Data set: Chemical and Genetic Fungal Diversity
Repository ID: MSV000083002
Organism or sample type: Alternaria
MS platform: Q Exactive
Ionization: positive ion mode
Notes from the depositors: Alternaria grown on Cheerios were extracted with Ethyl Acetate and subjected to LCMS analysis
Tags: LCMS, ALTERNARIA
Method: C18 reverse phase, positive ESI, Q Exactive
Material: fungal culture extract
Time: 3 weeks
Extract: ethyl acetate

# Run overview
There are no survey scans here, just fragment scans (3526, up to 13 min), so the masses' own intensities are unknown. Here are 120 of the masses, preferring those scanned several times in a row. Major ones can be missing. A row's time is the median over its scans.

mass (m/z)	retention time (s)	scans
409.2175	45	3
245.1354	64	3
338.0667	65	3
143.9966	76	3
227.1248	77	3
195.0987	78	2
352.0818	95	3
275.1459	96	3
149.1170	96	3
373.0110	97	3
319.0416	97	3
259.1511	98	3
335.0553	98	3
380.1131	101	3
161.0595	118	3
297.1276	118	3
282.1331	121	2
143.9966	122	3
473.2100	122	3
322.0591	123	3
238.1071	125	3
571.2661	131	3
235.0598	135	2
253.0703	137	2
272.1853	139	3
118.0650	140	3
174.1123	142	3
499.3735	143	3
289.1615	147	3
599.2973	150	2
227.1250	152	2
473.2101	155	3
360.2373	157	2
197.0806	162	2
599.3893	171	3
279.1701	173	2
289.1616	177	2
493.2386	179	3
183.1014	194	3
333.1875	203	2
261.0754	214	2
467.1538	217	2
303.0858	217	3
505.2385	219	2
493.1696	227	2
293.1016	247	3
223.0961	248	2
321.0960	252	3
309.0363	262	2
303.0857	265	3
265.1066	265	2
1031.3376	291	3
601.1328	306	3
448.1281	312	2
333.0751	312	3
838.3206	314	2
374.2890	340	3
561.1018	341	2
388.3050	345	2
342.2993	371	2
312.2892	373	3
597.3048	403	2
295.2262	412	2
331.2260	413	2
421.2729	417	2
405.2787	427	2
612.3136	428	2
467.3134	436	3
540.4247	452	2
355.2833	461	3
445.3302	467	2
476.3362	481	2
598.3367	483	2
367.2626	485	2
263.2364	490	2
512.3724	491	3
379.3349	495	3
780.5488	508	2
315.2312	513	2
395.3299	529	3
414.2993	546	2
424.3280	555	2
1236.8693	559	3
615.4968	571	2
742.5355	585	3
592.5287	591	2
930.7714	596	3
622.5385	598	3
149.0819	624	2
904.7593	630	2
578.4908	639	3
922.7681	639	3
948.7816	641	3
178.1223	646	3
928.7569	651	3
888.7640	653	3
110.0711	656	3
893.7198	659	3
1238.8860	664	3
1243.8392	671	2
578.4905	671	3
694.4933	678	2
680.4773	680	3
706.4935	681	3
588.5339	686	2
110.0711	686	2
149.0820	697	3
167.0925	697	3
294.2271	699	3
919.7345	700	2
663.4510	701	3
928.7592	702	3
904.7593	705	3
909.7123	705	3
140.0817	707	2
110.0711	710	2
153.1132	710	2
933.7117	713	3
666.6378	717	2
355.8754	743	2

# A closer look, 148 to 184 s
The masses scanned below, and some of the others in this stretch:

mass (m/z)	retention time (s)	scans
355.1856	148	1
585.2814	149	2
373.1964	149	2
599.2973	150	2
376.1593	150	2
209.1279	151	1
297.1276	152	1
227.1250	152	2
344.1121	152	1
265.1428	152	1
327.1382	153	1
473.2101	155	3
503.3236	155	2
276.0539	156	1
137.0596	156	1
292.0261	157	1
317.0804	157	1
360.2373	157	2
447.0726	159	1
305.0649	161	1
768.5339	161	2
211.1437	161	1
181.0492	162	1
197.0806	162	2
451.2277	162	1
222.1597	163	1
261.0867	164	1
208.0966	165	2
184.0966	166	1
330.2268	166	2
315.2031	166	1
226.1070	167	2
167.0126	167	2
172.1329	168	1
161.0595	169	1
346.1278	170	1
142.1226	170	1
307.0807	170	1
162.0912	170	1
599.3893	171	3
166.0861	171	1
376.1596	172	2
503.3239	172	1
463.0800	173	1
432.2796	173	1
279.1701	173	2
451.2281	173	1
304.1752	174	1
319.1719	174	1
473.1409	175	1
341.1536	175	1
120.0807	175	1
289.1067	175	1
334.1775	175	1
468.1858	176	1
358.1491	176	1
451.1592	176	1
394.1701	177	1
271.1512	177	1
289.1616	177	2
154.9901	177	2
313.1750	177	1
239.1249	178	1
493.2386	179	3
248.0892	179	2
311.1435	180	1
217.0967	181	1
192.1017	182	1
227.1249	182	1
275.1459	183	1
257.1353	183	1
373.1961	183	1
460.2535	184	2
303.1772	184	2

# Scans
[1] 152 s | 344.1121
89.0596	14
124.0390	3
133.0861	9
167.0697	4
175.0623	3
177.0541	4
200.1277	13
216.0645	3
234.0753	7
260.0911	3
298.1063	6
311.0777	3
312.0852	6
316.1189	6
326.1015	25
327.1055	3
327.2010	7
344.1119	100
Likely formula C18H17NO6 ([M+H]+, ion C18H18NO6+). Confidence 0.85.
Peak assignments: 89.0596 C4H9O2+ | 124.0390 C6H6NO2+ | 167.0697 C9H11O3+ (C9H7NO3 lost) | 175.0623 C10H9NO2+• | 177.0541 C10H9O3+ (C8H9NO3 lost) | 216.0645 C12H10NO3+ (C6H8O3 lost) | 234.0753 C12H12NO4+ (C6H6O2 lost) | 260.0911 C14H14NO4+ (C4H4O2 lost) | 298.1063 C17H16NO4+ (CH2O2 lost) | 311.0777 C17H13NO5+• | 312.0852 C17H14NO5+ (CH4O lost) | 326.1015 C18H16NO5+ (H2O lost) | 344.1119 precursor

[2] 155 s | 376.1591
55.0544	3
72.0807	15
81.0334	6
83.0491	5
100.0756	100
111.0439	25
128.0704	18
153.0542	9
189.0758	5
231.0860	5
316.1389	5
Ion formula C16H26NO9+; adduct and structure open. Confidence 0.97. Class: Carboxylic acids and derivatives.
Peak assignments: 72.0807 C4H10N+ | 81.0334 C5H5O+ | 83.0491 C5H7O+ | 100.0756 C5H10NO+ | 111.0439 C6H7O2+ | 128.0704 C6H10NO2+ | 153.0542 C8H9O3+ | 189.0758 C8H13O5+ (C8H13NO4 lost) | 231.0860 C10H15O6+ (C6H11NO3 lost) | 316.1389 C14H22NO7+ (C2H4O2 lost)

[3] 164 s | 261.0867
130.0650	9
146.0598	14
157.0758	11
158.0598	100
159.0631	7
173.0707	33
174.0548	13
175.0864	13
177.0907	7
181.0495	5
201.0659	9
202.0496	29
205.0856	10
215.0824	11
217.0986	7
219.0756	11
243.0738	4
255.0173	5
Likely formula C13H12N2O4 ([M+H]+, ion C13H13N2O4+). Confidence 0.86.
Peak assignments: 130.0650 C9H8N+ (C4H5NO4 lost) | 146.0598 C9H8NO+ (C4H5NO3 lost) | 157.0758 C10H9N2+ (C3H4O4 lost) | 158.0598 C10H8NO+ (C3H5NO3 lost) | 173.0707 C10H9N2O+ (C3H4O3 lost) | 174.0548 C10H8NO2+ (C3H5NO2 lost) | 175.0864 C10H11N2O+ (C3H2O3 lost) | 177.0907 C11H13O2+ (C2N2O2 lost) | 181.0495 C9H9O4+ (C4H4N2 lost) | 201.0659 C11H9N2O2+ (C2H4O2 lost) | 202.0496 C11H8NO3+ (C2H5NO lost) | 205.0856 C12H13O3+ (CN2O lost) | 219.0756 C11H11N2O3+ (C2H2O lost)

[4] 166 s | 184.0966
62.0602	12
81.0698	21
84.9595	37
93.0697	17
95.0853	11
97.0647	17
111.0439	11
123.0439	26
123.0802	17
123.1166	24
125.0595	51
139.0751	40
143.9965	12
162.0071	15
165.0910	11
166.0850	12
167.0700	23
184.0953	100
Ion formula C9H14NO3+; adduct and structure open. Confidence 0.99.
Peak assignments: 81.0698 C6H9+ (C3H5NO3 lost) | 93.0697 C7H9+ (C2H5NO3 lost) | 95.0853 C7H11+ (C2H3NO3 lost) | 97.0647 C6H9O+ (C3H5NO2 lost) | 111.0439 C6H7O2+ (C3H7NO lost) | 123.0439 C7H7O2+ (C2H7NO lost) | 123.0802 C8H11O+ (CH3NO2 lost) | 125.0595 C7H9O2+ (C2H5NO lost) | 139.0751 C8H11O2+ (CH3NO lost) | 166.0850 C9H12NO2+ (H2O lost) | 167.0700 C9H11O3+ (NH3 lost) | 184.0953 precursor

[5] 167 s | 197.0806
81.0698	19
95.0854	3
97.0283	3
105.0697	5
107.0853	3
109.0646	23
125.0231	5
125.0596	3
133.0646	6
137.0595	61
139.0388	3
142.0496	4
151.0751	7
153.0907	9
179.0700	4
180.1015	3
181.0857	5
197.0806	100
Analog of Terrein (CCCC1CC(=O)C(=O)C1=O); mass difference +42.0106, +C2H2O. (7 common, 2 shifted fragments) That gives C10H12O4 ([M+H]+). The scaffold is a hypothesis.
Peak assignments: 81.0698 C6H9+ (C4H4O4 lost) | 109.0646 C7H9O+ (C3H4O3 lost) | 133.0646 C9H9O+ (CH2O2 + H2O lost) | 137.0595 C8H9O2+ (C2H4O2 lost) | 151.0751 C9H11O2+ (CH2O2 lost) | 179.0700 C10H11O3+ (H2O lost) | 197.0806 precursor

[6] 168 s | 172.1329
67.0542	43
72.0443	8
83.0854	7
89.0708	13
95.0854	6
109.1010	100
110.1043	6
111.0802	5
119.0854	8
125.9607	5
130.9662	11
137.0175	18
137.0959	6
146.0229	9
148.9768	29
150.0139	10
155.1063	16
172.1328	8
Likely formula C9H14O2 ([M+NH4]+, ion C9H18NO2+). Confidence 0.93.
Peak assignments: 67.0542 C5H7+ (C4H11NO2 lost) | 83.0854 C6H11+ (C3H7NO2 lost) | 95.0854 C7H11+ (C2H7NO2 lost) | 109.1010 C8H13+ (CH5NO2 lost) | 111.0802 C7H11O+ (C2H7NO lost) | 119.0854 C9H11+ (2 H2O + NH3 lost) | 137.0959 C9H13O+ (H2O + NH3 lost) | 155.1063 C9H15O2+ (NH3 lost) | 172.1328 precursor

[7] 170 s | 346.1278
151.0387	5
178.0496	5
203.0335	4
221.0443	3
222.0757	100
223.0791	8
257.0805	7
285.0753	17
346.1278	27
Likely formula C18H19NO6 ([M+H]+, ion C18H20NO6+). Confidence 0.95.
Peak assignments: 151.0387 C8H7O3+ (C10H13NO3 lost) | 178.0496 C9H8NO3+ (C9H12O3 lost) | 203.0335 C11H7O4+ (C7H13NO2 lost) | 222.0757 C11H12NO4+ (C7H8O2 lost) | 257.0805 C15H13O4+ (C3H7NO2 lost) | 285.0753 C16H13O5+ (C2H7NO lost) | 346.1278 precursor

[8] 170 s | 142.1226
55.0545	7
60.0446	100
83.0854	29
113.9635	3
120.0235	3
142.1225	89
Likely formula C8H15NO ([M+H]+, ion C8H16NO+). Confidence 0.93.
Peak assignments: 55.0545 C4H7+ (C4H9NO lost) | 60.0446 C2H6NO+ (C6H10 lost) | 83.0854 C6H11+ (C2H5NO lost) | 142.1225 precursor
Ranked candidates for C8H15NO [M+H]+: N-Cyclohexylacetamide, CC(=O)NC1CCCCC1: 0.47 | other: 0.53

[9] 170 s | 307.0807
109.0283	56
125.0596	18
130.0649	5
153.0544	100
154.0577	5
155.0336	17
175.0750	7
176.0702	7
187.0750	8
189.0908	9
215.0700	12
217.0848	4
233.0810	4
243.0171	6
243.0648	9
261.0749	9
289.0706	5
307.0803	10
Ion formula C15H15O7+; adduct and structure open. Confidence 0.99.
Peak assignments: 109.0283 C6H5O2+ (C9H10O5 lost) | 125.0596 C7H9O2+ (C8H6O5 lost) | 153.0544 C8H9O3+ (C7H6O4 lost) | 155.0336 C7H7O4+ (C8H8O3 lost) | 175.0750 C11H11O2+ (C4H4O5 lost) | 187.0750 C12H11O2+ (C3H4O5 lost) | 189.0908 C12H13O2+ (C3H2O5 lost) | 215.0700 C13H11O3+ (C2H4O4 lost) | 217.0848 C13H13O3+ (C2H2O4 lost) | 233.0810 C13H13O4+ (C2H2O3 lost) | 243.0648 C14H11O4+ (CH2O2 + H2O lost) | 261.0749 C14H13O5+ (CH2O2 lost) | 289.0706 C15H13O6+ (H2O lost) | 307.0803 precursor

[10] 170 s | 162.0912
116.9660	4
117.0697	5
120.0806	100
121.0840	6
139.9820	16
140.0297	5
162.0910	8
Ion formula C10H12NO+; adduct and structure open. Possibly formed in the source. Confidence 1.00.
Peak assignments: 117.0697 C9H9+ (CH3NO lost) | 120.0806 C8H10N+ (C2H2O lost) | 162.0910 precursor

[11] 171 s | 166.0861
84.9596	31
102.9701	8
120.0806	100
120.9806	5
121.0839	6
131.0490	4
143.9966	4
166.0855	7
Ion formula C9H12NO2+; adduct and structure open. Possibly formed in the source. Confidence 1.00.
Peak assignments: 120.0806 C8H10N+ (CH2O2 lost) | 166.0855 precursor

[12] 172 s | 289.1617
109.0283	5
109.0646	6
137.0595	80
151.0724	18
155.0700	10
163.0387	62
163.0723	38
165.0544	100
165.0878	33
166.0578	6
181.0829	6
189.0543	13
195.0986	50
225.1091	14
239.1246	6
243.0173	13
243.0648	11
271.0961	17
Likely formula C10H20N6O4 ([M+H]+, ion C10H21N6O4+). Confidence 0.70.
Peak assignments: 109.0283 C6H5O2+ (C4H16N6O2 lost) | 195.0986 C7H11N6O+ | 225.1091 C8H13N6O2+ | 239.1246 C9H15N6O2+
Ranked candidates for C10H20N6O4 [M+H]+: COCN(CO)c1nc(N)nc(N(COC)COC)n1: 0.26 | other: 0.74

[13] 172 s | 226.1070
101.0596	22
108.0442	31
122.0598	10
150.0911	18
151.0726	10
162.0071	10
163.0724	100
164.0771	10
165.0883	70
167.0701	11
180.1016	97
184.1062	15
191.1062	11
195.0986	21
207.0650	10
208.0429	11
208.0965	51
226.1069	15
Likely formula C11H15NO4 ([M+H]+, ion C11H16NO4+). Some main peaks are unassigned, so the spectrum may be mixed.

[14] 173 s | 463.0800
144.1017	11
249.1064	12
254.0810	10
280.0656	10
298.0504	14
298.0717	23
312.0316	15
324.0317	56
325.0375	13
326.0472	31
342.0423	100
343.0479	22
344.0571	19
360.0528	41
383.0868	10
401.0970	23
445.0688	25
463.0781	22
Precursor loses H2O to 445.0688. Tentative formulas, best first: C20H19N2O9S+ 0.73. Top candidate: [M+H]+ of C20H18N2O9S. Assuming C20H19N2O9S+: fragments: 445.0688 C20H17N2O8S+, 401.0970 C19H17N2O8+, 383.0868 C19H15N2O7+, 360.0528 C17H14NO6S+, 344.0571 C17H14NO5S+, 342.0423 C17H12NO5S+, 326.0472 C17H12NO4S+, 324.0317 C17H10NO4S+, 312.0316 C16H10NO4S+, 298.0717 C16H12NO5+, 254.0810 C15H12NO3+. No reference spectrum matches.

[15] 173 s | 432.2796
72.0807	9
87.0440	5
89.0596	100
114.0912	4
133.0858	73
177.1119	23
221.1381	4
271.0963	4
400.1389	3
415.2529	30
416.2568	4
Likely Nonaethylene glycol, OCCOCCOCCOCCOCCOCCOCCOCCOCCO (C18H38O10, [M+NH4]+). Confidence 0.87. Class: Organooxygen compounds.
Peak assignments: 87.0440 C4H7O2+ | 89.0596 C4H9O2+ (piece *CCOCCO) | 133.0858 C6H13O3+ (piece *CCOCCOCCO) | 177.1119 C8H17O4+ (piece *CCOCCOCCOCCO) | 221.1381 C10H21O5+ (piece *CCOCCOCCOCCOCCO) | 415.2529 C18H39O10+ (NH3 lost)
Ranked candidates for C18H38O10 [M+NH4]+: Nonaethylene glycol, OCCOCCOCCOCCOCCOCCOCCOCCOCCO: 0.87 | other: 0.13

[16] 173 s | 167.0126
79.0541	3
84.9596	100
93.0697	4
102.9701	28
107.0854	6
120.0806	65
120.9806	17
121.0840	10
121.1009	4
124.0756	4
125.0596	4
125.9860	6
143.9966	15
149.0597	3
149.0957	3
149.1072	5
Probably not a sample metabolite as such: calcium adduct ion, CaC5H7N2O2+. A better scan would help confirm this. Confidence 0.84.

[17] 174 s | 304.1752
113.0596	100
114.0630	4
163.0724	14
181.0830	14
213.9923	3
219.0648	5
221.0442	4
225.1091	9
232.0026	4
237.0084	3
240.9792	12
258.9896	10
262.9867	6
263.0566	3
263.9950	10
Tentatively C=C(C)C(=O)OCCOCCOCCOC(=O)C(=C)C (C14H22O6, [M+NH4]+). A better scan would help confirm this. Confidence 0.59.
Peak assignments: 113.0596 C6H9O2+ (C8H17NO4 lost)
Ranked candidates for C14H22O6 [M+NH4]+: C=C(C)C(=O)OCCOCCOCCOC(=O)C(=C)C: 0.59 | other: 0.41

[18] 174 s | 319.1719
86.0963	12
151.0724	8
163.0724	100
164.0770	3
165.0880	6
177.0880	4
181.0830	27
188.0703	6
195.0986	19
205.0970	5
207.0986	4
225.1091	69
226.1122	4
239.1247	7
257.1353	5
Tentatively COCN(CO)c1nc(NCO)nc(N(COC)COC)n1 or a related isomer (C11H22N6O5, [M+H]+). Confidence 0.52.
Peak assignments: 86.0963 C5H12N+ | 163.0724 C6H7N6+ | 165.0880 C6H9N6+ | 225.1091 C8H13N6O2+ | 239.1247 C9H15N6O2+ | 257.1353 C9H17N6O3+ (C2H6O2 lost)
Ranked candidates for C11H22N6O5 [M+H]+: COCN(CO)c1nc(NCO)nc(N(COC)COC)n1: 0.30 | COCNc1nc(N(CO)COC)nc(N(CO)COC)n1: 0.24 | other: 0.46

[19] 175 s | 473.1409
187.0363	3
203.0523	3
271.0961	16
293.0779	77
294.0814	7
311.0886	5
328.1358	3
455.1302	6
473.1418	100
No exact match. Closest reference: Geniposidic acid, O=C(O)C1=COC(OC2OC(CO)C(O)C(O)C2O)C2C(CO)=CCC12 ([M+Na]+ 397.1105), shifted by +76.0313 (+C6H4). 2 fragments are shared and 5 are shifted. So [M+Na]+ of C22H26O10. The scaffold is a hypothesis.
Peak assignments: 203.0523 C6H12NaO6+ | 293.0779 C16H14NaO4+ (C6H12O6 lost) | 311.0886 C16H16NaO5+ (C6H10O5 lost) | 455.1302 C22H24NaO9+ (H2O lost) | 473.1418 precursor

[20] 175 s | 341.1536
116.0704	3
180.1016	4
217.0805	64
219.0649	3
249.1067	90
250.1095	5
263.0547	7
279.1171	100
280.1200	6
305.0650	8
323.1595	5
Comes out with scan 18, and together they fit one molecule, C11H22N6O5, as [M+H]+ there and [M+Na]+ here. So this ion is probably C11H22N6NaO5+.
Peak assignments: 249.1067 C8H14N6NaO2+ (C3H8O3 lost) | 279.1171 C9H16N6NaO3+ (C2H6O2 lost)
Ranked candidates for C11H22N6O5 [M+Na]+: COCNc1nc(N(CO)COC)nc(N(CO)COC)n1: 0.20 | COCN(CO)c1nc(NCO)nc(N(COC)COC)n1: 0.17 | other: 0.63

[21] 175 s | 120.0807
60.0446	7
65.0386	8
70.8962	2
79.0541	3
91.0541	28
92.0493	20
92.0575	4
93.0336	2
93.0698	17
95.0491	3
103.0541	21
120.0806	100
Ion formula C8H10N+; adduct and structure open. Confidence 1.00.
Peak assignments: 65.0386 C5H5+ (C3H5N lost) | 79.0541 C6H7+ (C2H3N lost) | 91.0541 C7H7+ (CH3N lost) | 92.0493 C6H6N+ (C2H4 lost) | 93.0698 C7H9+ (HCN lost) | 103.0541 C8H7+ (NH3 lost) | 120.0806 precursor

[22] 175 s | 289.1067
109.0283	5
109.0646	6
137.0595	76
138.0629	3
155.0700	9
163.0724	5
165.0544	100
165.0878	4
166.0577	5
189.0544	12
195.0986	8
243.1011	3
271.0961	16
Ion formula C16H17O5+; adduct and structure open. Confidence 1.00.
Peak assignments: 109.0283 C6H5O2+ (C10H12O3 lost) | 109.0646 C7H9O+ (C9H8O4 lost) | 137.0595 C8H9O2+ (C8H8O3 lost) | 155.0700 C8H11O3+ (C8H6O2 lost) | 165.0544 C9H9O3+ (C7H8O2 lost) | 189.0544 C11H9O3+ (C5H8O2 lost) | 271.0961 C16H15O4+ (H2O lost)

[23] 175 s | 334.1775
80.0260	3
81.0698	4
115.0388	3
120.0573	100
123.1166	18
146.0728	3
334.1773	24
Likely formula C16H28ClNO4 ([M+H]+, ion C16H29ClNO4+). Confidence 0.77.
Peak assignments: 81.0698 C6H9+ | 120.0573 C5H11ClN+ | 123.1166 C9H15+ | 334.1773 precursor
Ranked candidates for C16H28ClNO4 [M+H]+: CC1(C)CC(OC(=O)CCCC(=O)O)CC(C)(C)N1CCCl (in silico): 0.14 | other: 0.86

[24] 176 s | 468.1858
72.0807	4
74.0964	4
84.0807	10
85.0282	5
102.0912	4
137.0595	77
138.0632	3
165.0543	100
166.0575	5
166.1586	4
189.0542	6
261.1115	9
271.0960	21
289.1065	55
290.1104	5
Comes out with scan 19, and together they fit one molecule, C22H26O10, as [M+Na]+ there and [M+NH4]+ here. So this ion is probably C22H30NO10+.
Peak assignments: 85.0282 C4H5O2+ | 137.0595 C8H9O2+ | 165.0543 C9H9O3+ | 166.1586 C11H20N+ | 189.0542 C11H9O3+ | 261.1115 C15H17O4+ | 271.0960 C16H15O4+ (C6H15NO6 lost) | 289.1065 C16H17O5+ (C6H13NO5 lost)

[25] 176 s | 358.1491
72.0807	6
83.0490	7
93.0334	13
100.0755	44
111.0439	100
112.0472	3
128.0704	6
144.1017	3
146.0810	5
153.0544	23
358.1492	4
Ion formula probably C16H24NO8+. Confidence 0.82.
Peak assignments: 72.0807 C4H10N+ | 83.0490 C5H7O+ | 93.0334 C6H5O+ | 100.0755 C5H10NO+ | 111.0439 C6H7O2+ | 128.0704 C6H10NO2+ | 146.0810 C6H12NO3+ | 153.0544 C8H9O3+ | 358.1492 precursor

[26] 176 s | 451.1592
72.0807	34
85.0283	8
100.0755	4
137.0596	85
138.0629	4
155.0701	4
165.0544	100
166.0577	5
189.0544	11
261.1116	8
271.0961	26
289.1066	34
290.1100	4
Appears at about the same time as scan 19, and the two masses fit one molecule, C22H26O10, as [M+Na]+ there and [M+H]+ here. That would make the ion C22H27O10+.
Peak assignments: 85.0283 C4H5O2+ | 137.0596 C8H9O2+ | 165.0544 C9H9O3+ | 189.0544 C11H9O3+ | 261.1116 C15H17O4+ (C7H10O6 lost) | 271.0961 C16H15O4+ (C6H12O6 lost) | 289.1066 C16H17O5+ (C6H10O5 lost)

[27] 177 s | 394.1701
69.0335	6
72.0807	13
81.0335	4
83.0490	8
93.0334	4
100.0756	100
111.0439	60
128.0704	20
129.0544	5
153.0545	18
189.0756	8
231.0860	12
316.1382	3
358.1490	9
Ion formula C16H28NO10+; adduct and structure open. Confidence 0.99. Class: Carboxylic acids and derivatives.
Peak assignments: 69.0335 C4H5O+ | 72.0807 C4H10N+ | 83.0490 C5H7O+ | 100.0756 C5H10NO+ | 111.0439 C6H7O2+ | 128.0704 C6H10NO2+ | 129.0544 C6H9O3+ | 153.0545 C8H9O3+ | 189.0756 C8H13O5+ | 231.0860 C10H15O6+ (C6H13NO4 lost) | 358.1490 C16H24NO8+ (2 H2O lost)

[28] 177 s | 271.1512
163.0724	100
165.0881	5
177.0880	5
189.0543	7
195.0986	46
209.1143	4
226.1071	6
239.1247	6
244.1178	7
Ion formula probably C10H19N6O3+. This ion alone may not settle the call. Some main peaks are unassigned, so the spectrum may be mixed.

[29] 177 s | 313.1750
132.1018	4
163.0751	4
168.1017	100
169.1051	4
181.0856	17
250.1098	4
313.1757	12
Ion formula probably C15H25N2O5+. This ion alone may not settle the call. Confidence 0.69.
Peak assignments: 168.1017 C9H14NO2+ (C6H11NO3 lost) | 181.0856 C10H13O3+ (C5H12N2O2 lost) | 313.1757 precursor

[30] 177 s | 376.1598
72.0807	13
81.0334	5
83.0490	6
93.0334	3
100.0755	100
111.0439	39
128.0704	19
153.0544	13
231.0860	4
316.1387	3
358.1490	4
Ion formula C16H26NO9+; adduct and structure open. Confidence 0.97. Class: Carboxylic acids and derivatives.
Peak assignments: 72.0807 C4H10N+ | 81.0334 C5H5O+ | 83.0490 C5H7O+ | 100.0755 C5H10NO+ | 111.0439 C6H7O2+ | 128.0704 C6H10NO2+ | 153.0544 C8H9O3+ | 231.0860 C10H15O6+ (C6H11NO3 lost)

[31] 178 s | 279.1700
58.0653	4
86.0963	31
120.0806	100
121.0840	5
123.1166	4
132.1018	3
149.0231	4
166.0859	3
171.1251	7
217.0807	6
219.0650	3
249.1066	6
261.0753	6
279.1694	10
Tentatively H-Phe-Leu-OH, CC(C)CC(NC(=O)C(N)Cc1ccccc1)C(=O)O or a related isomer (C15H22N2O3, [M+H]+). Confidence 0.53. Class: Carboxylic acids and derivatives.
Peak assignments: 86.0963 C5H12N+ (C10H11NO3 lost) | 120.0806 C8H10N+ (C7H13NO3 lost) | 279.1694 precursor

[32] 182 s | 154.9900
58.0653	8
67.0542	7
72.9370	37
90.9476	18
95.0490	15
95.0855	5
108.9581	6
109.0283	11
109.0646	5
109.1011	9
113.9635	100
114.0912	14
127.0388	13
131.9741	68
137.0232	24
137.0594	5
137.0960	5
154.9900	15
Probably not a sample metabolite as such: iron adduct ion, FeC4H7N2O+. Confidence 0.93.

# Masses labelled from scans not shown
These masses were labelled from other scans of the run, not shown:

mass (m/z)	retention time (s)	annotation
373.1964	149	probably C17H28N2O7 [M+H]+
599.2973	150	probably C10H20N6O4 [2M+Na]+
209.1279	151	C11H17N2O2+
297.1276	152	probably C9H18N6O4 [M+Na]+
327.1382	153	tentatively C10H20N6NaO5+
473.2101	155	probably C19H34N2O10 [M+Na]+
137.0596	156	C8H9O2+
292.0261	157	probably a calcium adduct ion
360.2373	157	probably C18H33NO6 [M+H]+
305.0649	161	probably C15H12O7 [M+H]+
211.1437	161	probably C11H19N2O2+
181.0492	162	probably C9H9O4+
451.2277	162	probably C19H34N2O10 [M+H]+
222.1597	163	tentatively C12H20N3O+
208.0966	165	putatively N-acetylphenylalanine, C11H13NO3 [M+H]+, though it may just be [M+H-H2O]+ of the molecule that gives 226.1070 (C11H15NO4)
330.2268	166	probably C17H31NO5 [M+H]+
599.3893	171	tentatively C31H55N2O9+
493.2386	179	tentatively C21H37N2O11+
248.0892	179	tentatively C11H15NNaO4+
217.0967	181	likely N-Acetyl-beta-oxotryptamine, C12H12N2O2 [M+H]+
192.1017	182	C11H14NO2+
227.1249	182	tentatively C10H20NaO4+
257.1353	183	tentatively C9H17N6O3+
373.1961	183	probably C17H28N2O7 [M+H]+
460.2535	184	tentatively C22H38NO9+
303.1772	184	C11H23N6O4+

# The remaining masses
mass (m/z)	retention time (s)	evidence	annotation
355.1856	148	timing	probably [M+H-H2O]+ of the molecule that gives 373.1964 (C17H28N2O7)
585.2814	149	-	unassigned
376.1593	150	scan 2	C16H26NO9+
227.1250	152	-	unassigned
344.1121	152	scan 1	probably C18H17NO6 [M+H]+
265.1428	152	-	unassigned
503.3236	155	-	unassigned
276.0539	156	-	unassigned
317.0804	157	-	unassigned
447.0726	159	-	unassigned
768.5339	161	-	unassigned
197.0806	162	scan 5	probably C10H12O4 [M+H]+
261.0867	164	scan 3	probably C13H12N2O4 [M+H]+
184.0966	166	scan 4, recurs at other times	C9H14NO3+ (perhaps background, or a peak's tail)
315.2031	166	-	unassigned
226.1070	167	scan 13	probably C11H15NO4 [M+H]+ (the spectrum may be mixed)
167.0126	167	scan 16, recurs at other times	probably a calcium adduct ion (perhaps background, or a peak's tail)
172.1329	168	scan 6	probably C9H14O2 [M+NH4]+
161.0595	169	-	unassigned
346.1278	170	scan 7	probably C18H19NO6 [M+H]+
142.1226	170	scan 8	probably C8H15NO [M+H]+
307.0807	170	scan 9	C15H15O7+
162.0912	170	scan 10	C10H12NO+
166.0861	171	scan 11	C9H12NO2+
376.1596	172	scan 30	C16H26NO9+
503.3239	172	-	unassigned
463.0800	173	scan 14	unassigned
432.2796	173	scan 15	likely Nonaethylene glycol, C18H38O10 [M+NH4]+, usually a lab contaminant
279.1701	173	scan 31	tentatively H-Phe-Leu-OH or an isomer, C15H22N2O3 [M+H]+
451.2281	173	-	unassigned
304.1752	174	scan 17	tentatively C=C(C)C(=O)OCCOCCOCCOC(=O)C(=C)C, C14H22O6 [M+NH4]+, usually a lab contaminant
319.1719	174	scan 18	tentatively COCN(CO)c1nc(NCO)nc(N(COC)COC)n1 or an isomer, C11H22N6O5 [M+H]+, usually a lab contaminant
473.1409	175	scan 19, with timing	probably [M+Na]+ of the molecule that gives 451.1592 (C22H26O10)
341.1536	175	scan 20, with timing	probably [M+Na]+ of the molecule that gives 319.1719 (tentatively COCN(CO)c1nc(NCO)nc(N(COC)COC)n1 or an isomer), usually a lab contaminant
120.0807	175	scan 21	C8H10N+
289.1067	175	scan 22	C16H17O5+
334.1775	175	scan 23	probably C16H28ClNO4 [M+H]+
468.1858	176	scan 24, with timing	probably [M+NH4]+ of the molecule that gives 451.1592 (C22H26O10)
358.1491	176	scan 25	tentatively C16H24NO8+
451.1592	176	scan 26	probably C22H26O10 [M+H]+
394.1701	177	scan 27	C16H28NO10+
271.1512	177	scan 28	tentatively C10H19N6O3+ (the spectrum may be mixed)
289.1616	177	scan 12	probably C10H20N6O4 [M+H]+
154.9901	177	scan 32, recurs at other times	probably an iron adduct ion (perhaps background, or a peak's tail)
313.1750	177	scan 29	tentatively C15H25N2O5+
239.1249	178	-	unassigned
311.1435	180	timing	probably [M+Na]+ of the molecule that gives 289.1616 (C10H20N6O4)
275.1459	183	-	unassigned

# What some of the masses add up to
- At 149 s, 2 masses probably come from one molecule, C17H28N2O7: 373.1964 [M+H]+ and 355.1856 [M+H-H2O]+.
- At 174 s, 2 masses probably come from one molecule, tentatively COCN(CO)c1nc(NCO)nc(N(COC)COC)n1 or an isomer (C11H22N6O5), usually a lab contaminant: 319.1719 [M+H]+ and 341.1536 [M+Na]+.
- At 176 s, 3 masses probably come from one molecule, C22H26O10: 451.1592 [M+H]+, 473.1409 [M+Na]+ and 468.1858 [M+NH4]+.
- At 177 s, 2 masses probably come from one molecule, C10H20N6O4: 289.1616 [M+H]+ and 311.1435 [M+Na]+.